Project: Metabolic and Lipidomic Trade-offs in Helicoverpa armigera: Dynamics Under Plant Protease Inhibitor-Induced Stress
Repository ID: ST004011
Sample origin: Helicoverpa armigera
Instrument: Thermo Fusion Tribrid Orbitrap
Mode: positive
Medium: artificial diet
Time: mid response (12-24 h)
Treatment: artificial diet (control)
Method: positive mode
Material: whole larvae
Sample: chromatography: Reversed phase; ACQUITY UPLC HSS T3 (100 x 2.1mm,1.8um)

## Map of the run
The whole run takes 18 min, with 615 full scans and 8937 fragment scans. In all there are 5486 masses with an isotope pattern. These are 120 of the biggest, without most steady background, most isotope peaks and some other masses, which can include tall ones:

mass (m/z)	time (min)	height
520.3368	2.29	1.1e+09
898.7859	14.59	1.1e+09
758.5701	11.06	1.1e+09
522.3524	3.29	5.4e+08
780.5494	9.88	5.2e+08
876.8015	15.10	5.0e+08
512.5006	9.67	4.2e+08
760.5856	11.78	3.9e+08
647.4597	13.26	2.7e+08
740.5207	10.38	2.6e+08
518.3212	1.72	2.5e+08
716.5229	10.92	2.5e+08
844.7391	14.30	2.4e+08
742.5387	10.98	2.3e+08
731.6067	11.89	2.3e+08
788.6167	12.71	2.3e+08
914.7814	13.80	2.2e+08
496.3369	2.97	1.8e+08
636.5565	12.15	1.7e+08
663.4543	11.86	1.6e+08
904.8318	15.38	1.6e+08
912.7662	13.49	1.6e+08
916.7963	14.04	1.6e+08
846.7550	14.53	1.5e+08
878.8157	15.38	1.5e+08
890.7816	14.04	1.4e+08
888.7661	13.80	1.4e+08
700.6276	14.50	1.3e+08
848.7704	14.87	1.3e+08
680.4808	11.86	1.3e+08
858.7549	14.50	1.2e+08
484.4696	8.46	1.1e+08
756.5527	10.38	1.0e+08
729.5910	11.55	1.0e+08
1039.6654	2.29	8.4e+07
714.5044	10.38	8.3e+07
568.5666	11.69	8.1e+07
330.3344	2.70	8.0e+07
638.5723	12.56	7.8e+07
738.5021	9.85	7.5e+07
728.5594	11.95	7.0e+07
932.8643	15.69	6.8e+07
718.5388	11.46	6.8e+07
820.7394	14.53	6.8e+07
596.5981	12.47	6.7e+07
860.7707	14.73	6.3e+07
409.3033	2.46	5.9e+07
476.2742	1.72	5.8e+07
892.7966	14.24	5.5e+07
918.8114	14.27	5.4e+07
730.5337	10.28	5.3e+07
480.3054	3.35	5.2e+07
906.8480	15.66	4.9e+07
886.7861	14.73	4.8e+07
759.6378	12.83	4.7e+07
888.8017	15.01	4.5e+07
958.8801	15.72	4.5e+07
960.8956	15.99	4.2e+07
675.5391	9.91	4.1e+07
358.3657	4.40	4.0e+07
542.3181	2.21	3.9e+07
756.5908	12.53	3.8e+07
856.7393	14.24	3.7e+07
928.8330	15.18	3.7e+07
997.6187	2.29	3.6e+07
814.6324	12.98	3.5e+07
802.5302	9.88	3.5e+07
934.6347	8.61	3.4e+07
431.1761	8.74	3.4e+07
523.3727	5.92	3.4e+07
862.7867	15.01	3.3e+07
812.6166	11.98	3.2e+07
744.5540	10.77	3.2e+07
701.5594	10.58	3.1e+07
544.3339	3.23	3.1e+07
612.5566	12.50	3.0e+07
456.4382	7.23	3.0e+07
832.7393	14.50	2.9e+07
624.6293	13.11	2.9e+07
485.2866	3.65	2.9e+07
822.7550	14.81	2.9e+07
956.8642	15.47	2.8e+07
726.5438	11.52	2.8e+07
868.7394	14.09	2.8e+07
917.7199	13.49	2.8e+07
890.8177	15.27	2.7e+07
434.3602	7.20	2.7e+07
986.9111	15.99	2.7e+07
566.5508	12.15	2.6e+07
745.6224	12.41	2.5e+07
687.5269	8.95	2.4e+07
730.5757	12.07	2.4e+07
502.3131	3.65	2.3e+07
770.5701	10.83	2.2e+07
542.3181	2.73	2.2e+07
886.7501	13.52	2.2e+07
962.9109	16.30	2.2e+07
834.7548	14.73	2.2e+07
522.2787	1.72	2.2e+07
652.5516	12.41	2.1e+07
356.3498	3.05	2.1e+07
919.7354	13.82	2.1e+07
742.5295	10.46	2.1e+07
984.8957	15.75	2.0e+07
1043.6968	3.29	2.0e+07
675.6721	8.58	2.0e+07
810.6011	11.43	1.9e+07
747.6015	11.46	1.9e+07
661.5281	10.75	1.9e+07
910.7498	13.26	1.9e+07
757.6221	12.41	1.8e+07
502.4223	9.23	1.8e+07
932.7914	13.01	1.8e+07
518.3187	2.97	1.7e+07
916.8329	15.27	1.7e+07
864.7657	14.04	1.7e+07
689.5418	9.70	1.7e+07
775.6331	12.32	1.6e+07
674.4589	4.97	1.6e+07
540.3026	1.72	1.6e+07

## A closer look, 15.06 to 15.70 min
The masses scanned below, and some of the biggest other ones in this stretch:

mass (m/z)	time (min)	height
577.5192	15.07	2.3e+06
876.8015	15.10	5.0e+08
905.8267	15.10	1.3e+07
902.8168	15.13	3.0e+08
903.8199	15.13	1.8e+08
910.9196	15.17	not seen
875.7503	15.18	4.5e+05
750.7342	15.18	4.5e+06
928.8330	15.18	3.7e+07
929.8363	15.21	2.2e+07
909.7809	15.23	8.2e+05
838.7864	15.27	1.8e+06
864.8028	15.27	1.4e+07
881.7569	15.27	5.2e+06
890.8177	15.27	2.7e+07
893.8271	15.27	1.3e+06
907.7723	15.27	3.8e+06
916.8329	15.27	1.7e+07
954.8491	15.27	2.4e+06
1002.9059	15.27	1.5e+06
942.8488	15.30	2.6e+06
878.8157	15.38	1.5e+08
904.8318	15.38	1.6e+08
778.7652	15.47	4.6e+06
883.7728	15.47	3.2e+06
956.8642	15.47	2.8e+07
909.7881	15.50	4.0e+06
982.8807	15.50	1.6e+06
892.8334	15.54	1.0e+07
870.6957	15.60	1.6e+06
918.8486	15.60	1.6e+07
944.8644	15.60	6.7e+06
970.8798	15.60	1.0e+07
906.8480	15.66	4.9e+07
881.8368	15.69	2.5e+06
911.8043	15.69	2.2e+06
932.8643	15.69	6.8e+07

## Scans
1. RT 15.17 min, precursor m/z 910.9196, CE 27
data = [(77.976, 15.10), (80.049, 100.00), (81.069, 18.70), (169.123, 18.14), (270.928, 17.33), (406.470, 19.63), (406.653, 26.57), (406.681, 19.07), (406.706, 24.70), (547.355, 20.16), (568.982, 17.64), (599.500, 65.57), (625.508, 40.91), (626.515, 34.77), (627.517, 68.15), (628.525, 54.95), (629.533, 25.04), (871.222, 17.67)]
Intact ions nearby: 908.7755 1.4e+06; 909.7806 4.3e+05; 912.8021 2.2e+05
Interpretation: Fragments with one fitting formula: 169.123 C10H17O2+, 81.069 C6H9+, 80.049 C5H6N+. No confident formula. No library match.

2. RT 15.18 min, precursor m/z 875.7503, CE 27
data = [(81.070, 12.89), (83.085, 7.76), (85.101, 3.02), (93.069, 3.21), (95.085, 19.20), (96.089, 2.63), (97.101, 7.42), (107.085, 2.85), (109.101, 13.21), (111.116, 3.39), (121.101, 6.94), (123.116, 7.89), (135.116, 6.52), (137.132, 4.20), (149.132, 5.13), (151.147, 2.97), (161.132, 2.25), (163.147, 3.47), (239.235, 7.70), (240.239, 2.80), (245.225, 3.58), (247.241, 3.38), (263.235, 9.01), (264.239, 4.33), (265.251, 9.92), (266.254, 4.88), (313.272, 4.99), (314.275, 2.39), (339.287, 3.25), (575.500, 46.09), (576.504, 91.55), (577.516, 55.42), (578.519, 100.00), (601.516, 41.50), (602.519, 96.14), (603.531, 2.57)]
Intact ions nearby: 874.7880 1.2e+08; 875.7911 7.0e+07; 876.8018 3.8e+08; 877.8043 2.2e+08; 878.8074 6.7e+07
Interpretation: Fragments with one fitting formula: 149.132 C11H17+, 135.116 C10H15+, 123.116 C9H15+, 121.101 C9H13+, 109.101 C8H13+, 97.101 C7H13+, 95.085 C7H11+, 83.085 C6H11+, 81.070 C6H9+. No confident formula. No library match. The spectrum may be mixed.

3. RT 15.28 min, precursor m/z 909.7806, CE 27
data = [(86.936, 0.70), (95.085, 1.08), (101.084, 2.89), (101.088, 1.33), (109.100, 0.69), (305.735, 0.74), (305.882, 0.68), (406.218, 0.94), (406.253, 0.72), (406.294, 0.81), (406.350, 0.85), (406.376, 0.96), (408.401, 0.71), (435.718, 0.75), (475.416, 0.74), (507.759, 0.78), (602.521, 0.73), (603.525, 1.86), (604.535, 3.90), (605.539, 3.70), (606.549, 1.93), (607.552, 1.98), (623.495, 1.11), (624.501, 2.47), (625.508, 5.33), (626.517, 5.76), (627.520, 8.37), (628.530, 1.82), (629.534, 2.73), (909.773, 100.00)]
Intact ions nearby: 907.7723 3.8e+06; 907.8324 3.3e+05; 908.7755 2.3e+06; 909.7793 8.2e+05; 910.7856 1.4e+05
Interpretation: Fragments with one fitting formula: 109.100 C8H13+, 95.085 C7H11+. No confident formula. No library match.

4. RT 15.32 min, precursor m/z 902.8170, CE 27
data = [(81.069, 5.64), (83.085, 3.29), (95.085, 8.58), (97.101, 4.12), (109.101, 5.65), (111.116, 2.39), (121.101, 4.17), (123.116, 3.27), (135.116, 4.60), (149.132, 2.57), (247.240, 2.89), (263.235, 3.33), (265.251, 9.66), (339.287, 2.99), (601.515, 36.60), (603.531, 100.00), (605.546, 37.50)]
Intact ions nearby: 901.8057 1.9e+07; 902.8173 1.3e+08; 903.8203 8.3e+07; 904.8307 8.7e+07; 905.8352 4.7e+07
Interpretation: Level 3: TG 54:3 | C57H104O6 | [M+NH4]+. Only the total of carbons and double bonds is known.
Fragment ions:
- 81.069 C6H9+
- 95.085 C7H11+
- 97.101 C7H13+
- 109.101 C8H13+
- 121.101 C9H13+
- 135.116 C10H15+
- 265.251 C18H33O+
- 601.515 C39H69O4+
- 603.531 C39H71O4+
- 605.546 C39H73O4+

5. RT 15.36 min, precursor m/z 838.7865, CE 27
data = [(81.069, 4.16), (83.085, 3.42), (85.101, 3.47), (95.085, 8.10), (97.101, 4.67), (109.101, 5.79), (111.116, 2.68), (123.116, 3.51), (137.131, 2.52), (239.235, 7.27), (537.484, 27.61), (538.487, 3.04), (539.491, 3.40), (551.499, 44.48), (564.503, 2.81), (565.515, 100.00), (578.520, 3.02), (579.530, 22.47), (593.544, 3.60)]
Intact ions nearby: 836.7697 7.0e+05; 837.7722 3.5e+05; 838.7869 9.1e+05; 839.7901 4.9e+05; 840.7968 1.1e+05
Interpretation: triacylglycerol; TG 49:0; C52H100O6; [M+NH4]+. Sum composition; the individual chains are not resolved.
Fragment ions:
- 81.069 C6H9+
- 95.085 C7H11+
- 97.101 C7H13+
- 109.101 C8H13+
- 239.235 C16H31O+
- 537.484 C34H65O4+
- 551.499 C35H67O4+
- 565.515 C36H69O4+
- 579.530 C37H71O4+

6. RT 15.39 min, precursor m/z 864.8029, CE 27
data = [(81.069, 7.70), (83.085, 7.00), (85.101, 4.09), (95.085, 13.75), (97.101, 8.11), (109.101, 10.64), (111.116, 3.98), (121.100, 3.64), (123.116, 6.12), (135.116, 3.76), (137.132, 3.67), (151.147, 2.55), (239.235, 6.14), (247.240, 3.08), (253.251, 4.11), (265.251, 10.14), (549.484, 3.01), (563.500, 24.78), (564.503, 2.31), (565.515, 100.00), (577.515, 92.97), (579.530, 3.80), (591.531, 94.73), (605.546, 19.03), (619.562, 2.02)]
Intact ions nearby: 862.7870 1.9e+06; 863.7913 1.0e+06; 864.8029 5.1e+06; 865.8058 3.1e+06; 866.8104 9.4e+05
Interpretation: [M+NH4]+ of TG 51:1, C54H102O6 (rule-based lipid annotation). Only the total of carbons and double bonds is known.
Fragment ions:
- 81.069 C6H9+
- 83.085 C6H11+
- 85.101 C6H13+
- 95.085 C7H11+
- 97.101 C7H13+
- 109.101 C8H13+
- 123.116 C9H15+
- 239.235 C16H31O+
- 253.251 C17H33O+
- 265.251 C18H33O+
- 563.500 C36H67O4+
- 565.515 C36H69O4+
- 577.515 C37H69O4+
- 591.531 C38H71O4+
- 605.546 C39H73O4+

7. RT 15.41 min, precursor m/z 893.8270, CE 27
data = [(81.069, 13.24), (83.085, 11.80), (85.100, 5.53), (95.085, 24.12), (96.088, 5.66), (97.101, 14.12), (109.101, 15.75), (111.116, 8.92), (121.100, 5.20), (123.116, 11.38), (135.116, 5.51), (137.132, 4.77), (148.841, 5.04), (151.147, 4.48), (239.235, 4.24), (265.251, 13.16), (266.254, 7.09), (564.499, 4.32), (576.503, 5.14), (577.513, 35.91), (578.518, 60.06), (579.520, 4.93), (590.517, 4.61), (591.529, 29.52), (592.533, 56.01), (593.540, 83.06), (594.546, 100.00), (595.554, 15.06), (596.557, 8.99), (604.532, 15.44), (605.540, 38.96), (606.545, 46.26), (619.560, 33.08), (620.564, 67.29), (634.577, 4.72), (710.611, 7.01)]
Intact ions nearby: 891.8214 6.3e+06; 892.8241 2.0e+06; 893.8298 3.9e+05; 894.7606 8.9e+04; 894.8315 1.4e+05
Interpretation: Level 4: C55H105NO6 | [M+NH4]+.
Fragment ions:
- 81.069 C6H9+
- 83.085 C6H11+
- 85.100 C6H13+
- 95.085 C7H11+
- 97.101 C7H13+
- 109.101 C8H13+
- 111.116 C8H15+
- 121.100 C9H13+
- 123.116 C9H15+
- 135.116 C10H15+
- 137.132 C10H17+
- 151.147 C11H19+
- 239.235 C16H31O+
- 265.251 C18H33O+
- 564.499 C35H66NO4+
- 594.546 C37H72NO4+
- 596.557 C37H74NO4+
- 605.540 C34H73N2O6+
- 606.545 C38H72NO4+
- 634.577 C40H76NO4+

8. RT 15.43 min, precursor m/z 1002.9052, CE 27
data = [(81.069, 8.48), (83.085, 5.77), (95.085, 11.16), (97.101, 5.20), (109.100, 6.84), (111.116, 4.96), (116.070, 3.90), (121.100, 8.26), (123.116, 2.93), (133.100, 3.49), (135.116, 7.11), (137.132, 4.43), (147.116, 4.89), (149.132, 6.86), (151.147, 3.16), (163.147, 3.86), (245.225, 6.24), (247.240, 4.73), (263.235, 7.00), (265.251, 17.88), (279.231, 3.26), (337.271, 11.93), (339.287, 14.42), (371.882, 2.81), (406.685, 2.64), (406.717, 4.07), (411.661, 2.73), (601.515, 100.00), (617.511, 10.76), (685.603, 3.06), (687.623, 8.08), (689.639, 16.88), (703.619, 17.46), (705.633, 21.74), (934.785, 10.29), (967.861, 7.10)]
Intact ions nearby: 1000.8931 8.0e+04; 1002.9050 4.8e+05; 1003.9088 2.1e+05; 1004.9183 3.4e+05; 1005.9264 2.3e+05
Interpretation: Precursor ion composition C63H120NO7+; no structure assigned.
Fragment ions:
- 81.069 C6H9+
- 83.085 C6H11+
- 95.085 C7H11+
- 97.101 C7H13+
- 109.100 C8H13+
- 111.116 C8H15+
- 121.100 C9H13+
- 135.116 C10H15+
- 137.132 C10H17+
- 147.116 C11H15+
- 149.132 C11H17+
- 245.225 C18H29+
- 247.240 C18H31+
- 263.235 C18H31O+
- 265.251 C18H33O+
- 337.271 C21H37O3+
- 339.287 C21H39O3+
- 601.515 C39H69O4+
- 617.511 C39H69O5+
- 687.623 C45H83O4+
- 689.639 C45H85O4+
- 703.619 C45H83O5+
- 705.633 C45H85O5+
- 967.861 C63H115O6+ loss of H2O + NH3

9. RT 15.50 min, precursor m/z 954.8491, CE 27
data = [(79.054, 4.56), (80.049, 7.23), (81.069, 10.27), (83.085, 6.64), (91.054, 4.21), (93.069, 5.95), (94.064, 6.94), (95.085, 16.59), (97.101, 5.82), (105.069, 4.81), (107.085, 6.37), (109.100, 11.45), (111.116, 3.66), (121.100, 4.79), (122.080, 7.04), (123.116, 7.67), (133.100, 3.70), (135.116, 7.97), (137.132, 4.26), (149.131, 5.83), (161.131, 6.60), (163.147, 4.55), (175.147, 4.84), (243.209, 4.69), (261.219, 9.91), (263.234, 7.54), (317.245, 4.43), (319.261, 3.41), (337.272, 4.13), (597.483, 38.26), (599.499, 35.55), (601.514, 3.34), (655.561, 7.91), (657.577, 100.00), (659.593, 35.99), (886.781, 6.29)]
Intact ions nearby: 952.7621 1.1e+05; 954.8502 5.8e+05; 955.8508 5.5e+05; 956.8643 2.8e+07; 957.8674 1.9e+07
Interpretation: Lipid: TG 58:5 (C61H108O6, [M+NH4]+). Only the total of carbons and double bonds is known.
Fragment ions:
- 79.054 C6H7+
- 80.049 C5H6N+
- 81.069 C6H9+
- 83.085 C6H11+
- 91.054 C7H7+
- 93.069 C7H9+
- 94.064 C6H8N+
- 95.085 C7H11+
- 97.101 C7H13+
- 105.069 C8H9+
- 107.085 C8H11+
- 109.100 C8H13+
- 121.100 C9H13+
- 122.080 C4H12NO3+
- 123.116 C9H15+
- 135.116 C10H15+
- 137.132 C10H17+
- 149.131 C11H17+
- 161.131 C12H17+
- 163.147 C12H19+
- 175.147 C13H19+
- 243.209 C18H27+
- 261.219 C18H29O+
- 263.234 C18H31O+
- 317.245 C21H33O2+
- 337.272 C21H37O3+
- 597.483 C39H65O4+
- 599.499 C39H67O4+
- 655.561 C43H75O4+
- 657.577 C43H77O4+
- 659.593 C43H79O4+
- 886.781 C56H104NO6+ loss of C5H8

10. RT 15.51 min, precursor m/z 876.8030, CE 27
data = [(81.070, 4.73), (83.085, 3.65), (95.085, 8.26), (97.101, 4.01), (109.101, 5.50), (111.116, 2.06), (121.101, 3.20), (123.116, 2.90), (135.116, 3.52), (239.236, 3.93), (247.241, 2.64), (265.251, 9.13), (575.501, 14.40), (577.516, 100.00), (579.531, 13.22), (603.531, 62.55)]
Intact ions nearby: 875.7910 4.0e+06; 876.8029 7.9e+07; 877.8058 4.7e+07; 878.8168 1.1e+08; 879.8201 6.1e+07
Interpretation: triacylglycerol; TG 52:2; C55H102O6; [M+NH4]+.
Fragment ions:
- 81.070 C6H9+
- 95.085 C7H11+
- 97.101 C7H13+
- 109.101 C8H13+
- 265.251 C18H33O+
- 575.501 C37H67O4+
- 577.516 C37H69O4+
- 579.531 C37H71O4+
- 603.531 C39H71O4+

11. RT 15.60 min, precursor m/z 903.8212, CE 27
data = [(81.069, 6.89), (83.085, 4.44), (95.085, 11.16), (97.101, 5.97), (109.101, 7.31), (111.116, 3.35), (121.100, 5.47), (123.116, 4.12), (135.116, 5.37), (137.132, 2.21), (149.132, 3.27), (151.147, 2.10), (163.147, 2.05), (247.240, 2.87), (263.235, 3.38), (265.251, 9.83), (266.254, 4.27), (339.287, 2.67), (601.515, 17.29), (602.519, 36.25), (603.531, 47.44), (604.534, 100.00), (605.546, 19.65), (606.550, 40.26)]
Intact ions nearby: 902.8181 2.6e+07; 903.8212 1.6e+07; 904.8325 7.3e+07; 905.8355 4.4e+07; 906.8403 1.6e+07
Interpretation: The ion is C57H108NO6+. What was isolated is the M+1 isotope of that ion.

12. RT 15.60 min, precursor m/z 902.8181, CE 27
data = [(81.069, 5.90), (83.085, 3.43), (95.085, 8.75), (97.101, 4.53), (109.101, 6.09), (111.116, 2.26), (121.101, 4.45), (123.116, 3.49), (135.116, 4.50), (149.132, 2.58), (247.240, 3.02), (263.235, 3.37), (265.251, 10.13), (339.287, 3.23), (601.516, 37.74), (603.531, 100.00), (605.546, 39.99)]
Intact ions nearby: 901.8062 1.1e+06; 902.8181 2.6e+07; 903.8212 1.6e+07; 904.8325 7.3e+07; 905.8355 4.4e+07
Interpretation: triacylglycerol; TG 54:3; C57H104O6; [M+NH4]+. Sum composition; the individual chains are not resolved.
Fragment ions:
- 81.069 C6H9+
- 95.085 C7H11+
- 97.101 C7H13+
- 109.101 C8H13+
- 121.101 C9H13+
- 135.116 C10H15+
- 265.251 C18H33O+
- 601.516 C39H69O4+
- 603.531 C39H71O4+
- 605.546 C39H73O4+

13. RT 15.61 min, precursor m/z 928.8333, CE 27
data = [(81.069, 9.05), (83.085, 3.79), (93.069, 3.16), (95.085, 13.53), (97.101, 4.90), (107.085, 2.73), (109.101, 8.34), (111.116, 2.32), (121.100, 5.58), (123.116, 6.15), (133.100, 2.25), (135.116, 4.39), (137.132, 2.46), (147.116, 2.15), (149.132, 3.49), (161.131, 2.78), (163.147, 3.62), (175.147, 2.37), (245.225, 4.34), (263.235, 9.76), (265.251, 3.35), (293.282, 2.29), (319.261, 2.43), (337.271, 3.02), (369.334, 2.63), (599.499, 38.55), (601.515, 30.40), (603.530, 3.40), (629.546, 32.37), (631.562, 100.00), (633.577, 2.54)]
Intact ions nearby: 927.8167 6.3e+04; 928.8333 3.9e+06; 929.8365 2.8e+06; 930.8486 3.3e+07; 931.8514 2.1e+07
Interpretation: Level 3: TG 56:4 | C59H106O6 | [M+NH4]+. Sum composition; the individual chains are not resolved.
Fragment ions:
- 81.069 C6H9+
- 95.085 C7H11+
- 97.101 C7H13+
- 109.101 C8H13+
- 121.100 C9H13+
- 123.116 C9H15+
- 135.116 C10H15+
- 245.225 C18H29+
- 263.235 C18H31O+
- 599.499 C39H67O4+
- 601.515 C39H69O4+
- 629.546 C41H73O4+
- 631.562 C41H75O4+

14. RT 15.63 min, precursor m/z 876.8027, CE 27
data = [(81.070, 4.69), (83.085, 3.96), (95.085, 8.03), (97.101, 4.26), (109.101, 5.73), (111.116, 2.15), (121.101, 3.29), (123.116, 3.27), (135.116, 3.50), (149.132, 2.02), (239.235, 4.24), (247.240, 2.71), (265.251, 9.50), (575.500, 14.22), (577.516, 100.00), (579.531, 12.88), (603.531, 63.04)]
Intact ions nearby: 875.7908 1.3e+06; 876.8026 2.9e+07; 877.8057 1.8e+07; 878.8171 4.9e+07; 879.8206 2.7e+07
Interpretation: Level 3: TG 52:2 | C55H102O6 | [M+NH4]+. Sum composition; the individual chains are not resolved.
Fragment ions:
- 81.070 C6H9+
- 95.085 C7H11+
- 97.101 C7H13+
- 109.101 C8H13+
- 239.235 C16H31O+
- 265.251 C18H33O+
- 575.500 C37H67O4+
- 577.516 C37H69O4+
- 579.531 C37H71O4+
- 603.531 C39H71O4+

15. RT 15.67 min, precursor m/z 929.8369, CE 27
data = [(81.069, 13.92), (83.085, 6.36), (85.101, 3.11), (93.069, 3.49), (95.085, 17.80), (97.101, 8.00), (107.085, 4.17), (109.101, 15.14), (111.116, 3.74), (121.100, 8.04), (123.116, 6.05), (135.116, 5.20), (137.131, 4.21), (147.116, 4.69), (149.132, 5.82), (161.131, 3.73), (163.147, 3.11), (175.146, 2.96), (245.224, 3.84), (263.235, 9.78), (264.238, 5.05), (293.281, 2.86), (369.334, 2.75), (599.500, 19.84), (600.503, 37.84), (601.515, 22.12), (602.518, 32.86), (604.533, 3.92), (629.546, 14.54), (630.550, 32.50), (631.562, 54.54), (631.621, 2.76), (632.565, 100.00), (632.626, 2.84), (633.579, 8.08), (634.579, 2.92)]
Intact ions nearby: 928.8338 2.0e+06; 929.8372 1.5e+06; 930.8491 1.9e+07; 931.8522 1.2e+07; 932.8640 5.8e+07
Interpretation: Tentative composition C59H110NO6+.

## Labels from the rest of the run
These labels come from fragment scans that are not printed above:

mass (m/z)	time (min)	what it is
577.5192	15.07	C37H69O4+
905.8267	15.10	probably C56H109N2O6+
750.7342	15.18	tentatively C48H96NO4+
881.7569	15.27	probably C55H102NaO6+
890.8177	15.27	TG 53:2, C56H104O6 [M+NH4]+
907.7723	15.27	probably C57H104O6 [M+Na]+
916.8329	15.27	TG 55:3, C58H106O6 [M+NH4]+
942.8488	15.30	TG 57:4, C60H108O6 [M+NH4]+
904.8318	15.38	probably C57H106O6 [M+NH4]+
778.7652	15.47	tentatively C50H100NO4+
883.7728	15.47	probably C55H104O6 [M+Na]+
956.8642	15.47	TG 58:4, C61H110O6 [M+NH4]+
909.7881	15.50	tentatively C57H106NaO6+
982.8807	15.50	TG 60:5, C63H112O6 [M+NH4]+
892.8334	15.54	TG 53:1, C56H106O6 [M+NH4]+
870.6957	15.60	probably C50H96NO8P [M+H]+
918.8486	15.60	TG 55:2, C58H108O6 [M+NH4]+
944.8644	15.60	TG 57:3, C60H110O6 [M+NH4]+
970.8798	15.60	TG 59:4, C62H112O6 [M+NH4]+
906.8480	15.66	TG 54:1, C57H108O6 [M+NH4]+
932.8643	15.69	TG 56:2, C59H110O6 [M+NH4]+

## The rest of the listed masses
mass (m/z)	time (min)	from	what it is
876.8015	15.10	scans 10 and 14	TG 52:2, C55H102O6 [M+NH4]+
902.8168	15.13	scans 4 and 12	TG 54:3, C57H104O6 [M+NH4]+
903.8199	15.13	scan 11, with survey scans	probably an isotope peak of 902.8168
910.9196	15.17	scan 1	unknown
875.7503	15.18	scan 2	unknown
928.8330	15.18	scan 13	TG 56:4, C59H106O6 [M+NH4]+
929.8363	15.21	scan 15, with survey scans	probably an isotope peak of 928.8330
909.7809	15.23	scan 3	unknown
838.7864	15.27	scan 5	TG 49:0, C52H100O6 [M+NH4]+
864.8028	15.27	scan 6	TG 51:1, C54H102O6 [M+NH4]+
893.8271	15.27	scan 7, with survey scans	probably an isotope peak of 890.8177, and not the ion that its scan alone suggests
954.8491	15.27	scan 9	TG 58:5, C61H108O6 [M+NH4]+
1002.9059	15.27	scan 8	C63H120NO7+
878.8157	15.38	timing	probably [M+NH4]+ of the molecule that gives 883.7728 (C55H104O6)
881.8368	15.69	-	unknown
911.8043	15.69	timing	probably [M+Na]+ of the molecule that gives 906.8480 (TG 54:1)

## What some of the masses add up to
- At 15.47 min, 2 masses probably come from one molecule, C55H104O6: 883.7728 [M+Na]+ and 878.8157 [M+NH4]+.
- At 15.66 min, 2 masses probably come from one molecule, TG 54:1 (C57H108O6): 906.8480 [M+NH4]+ and 911.8043 [M+Na]+.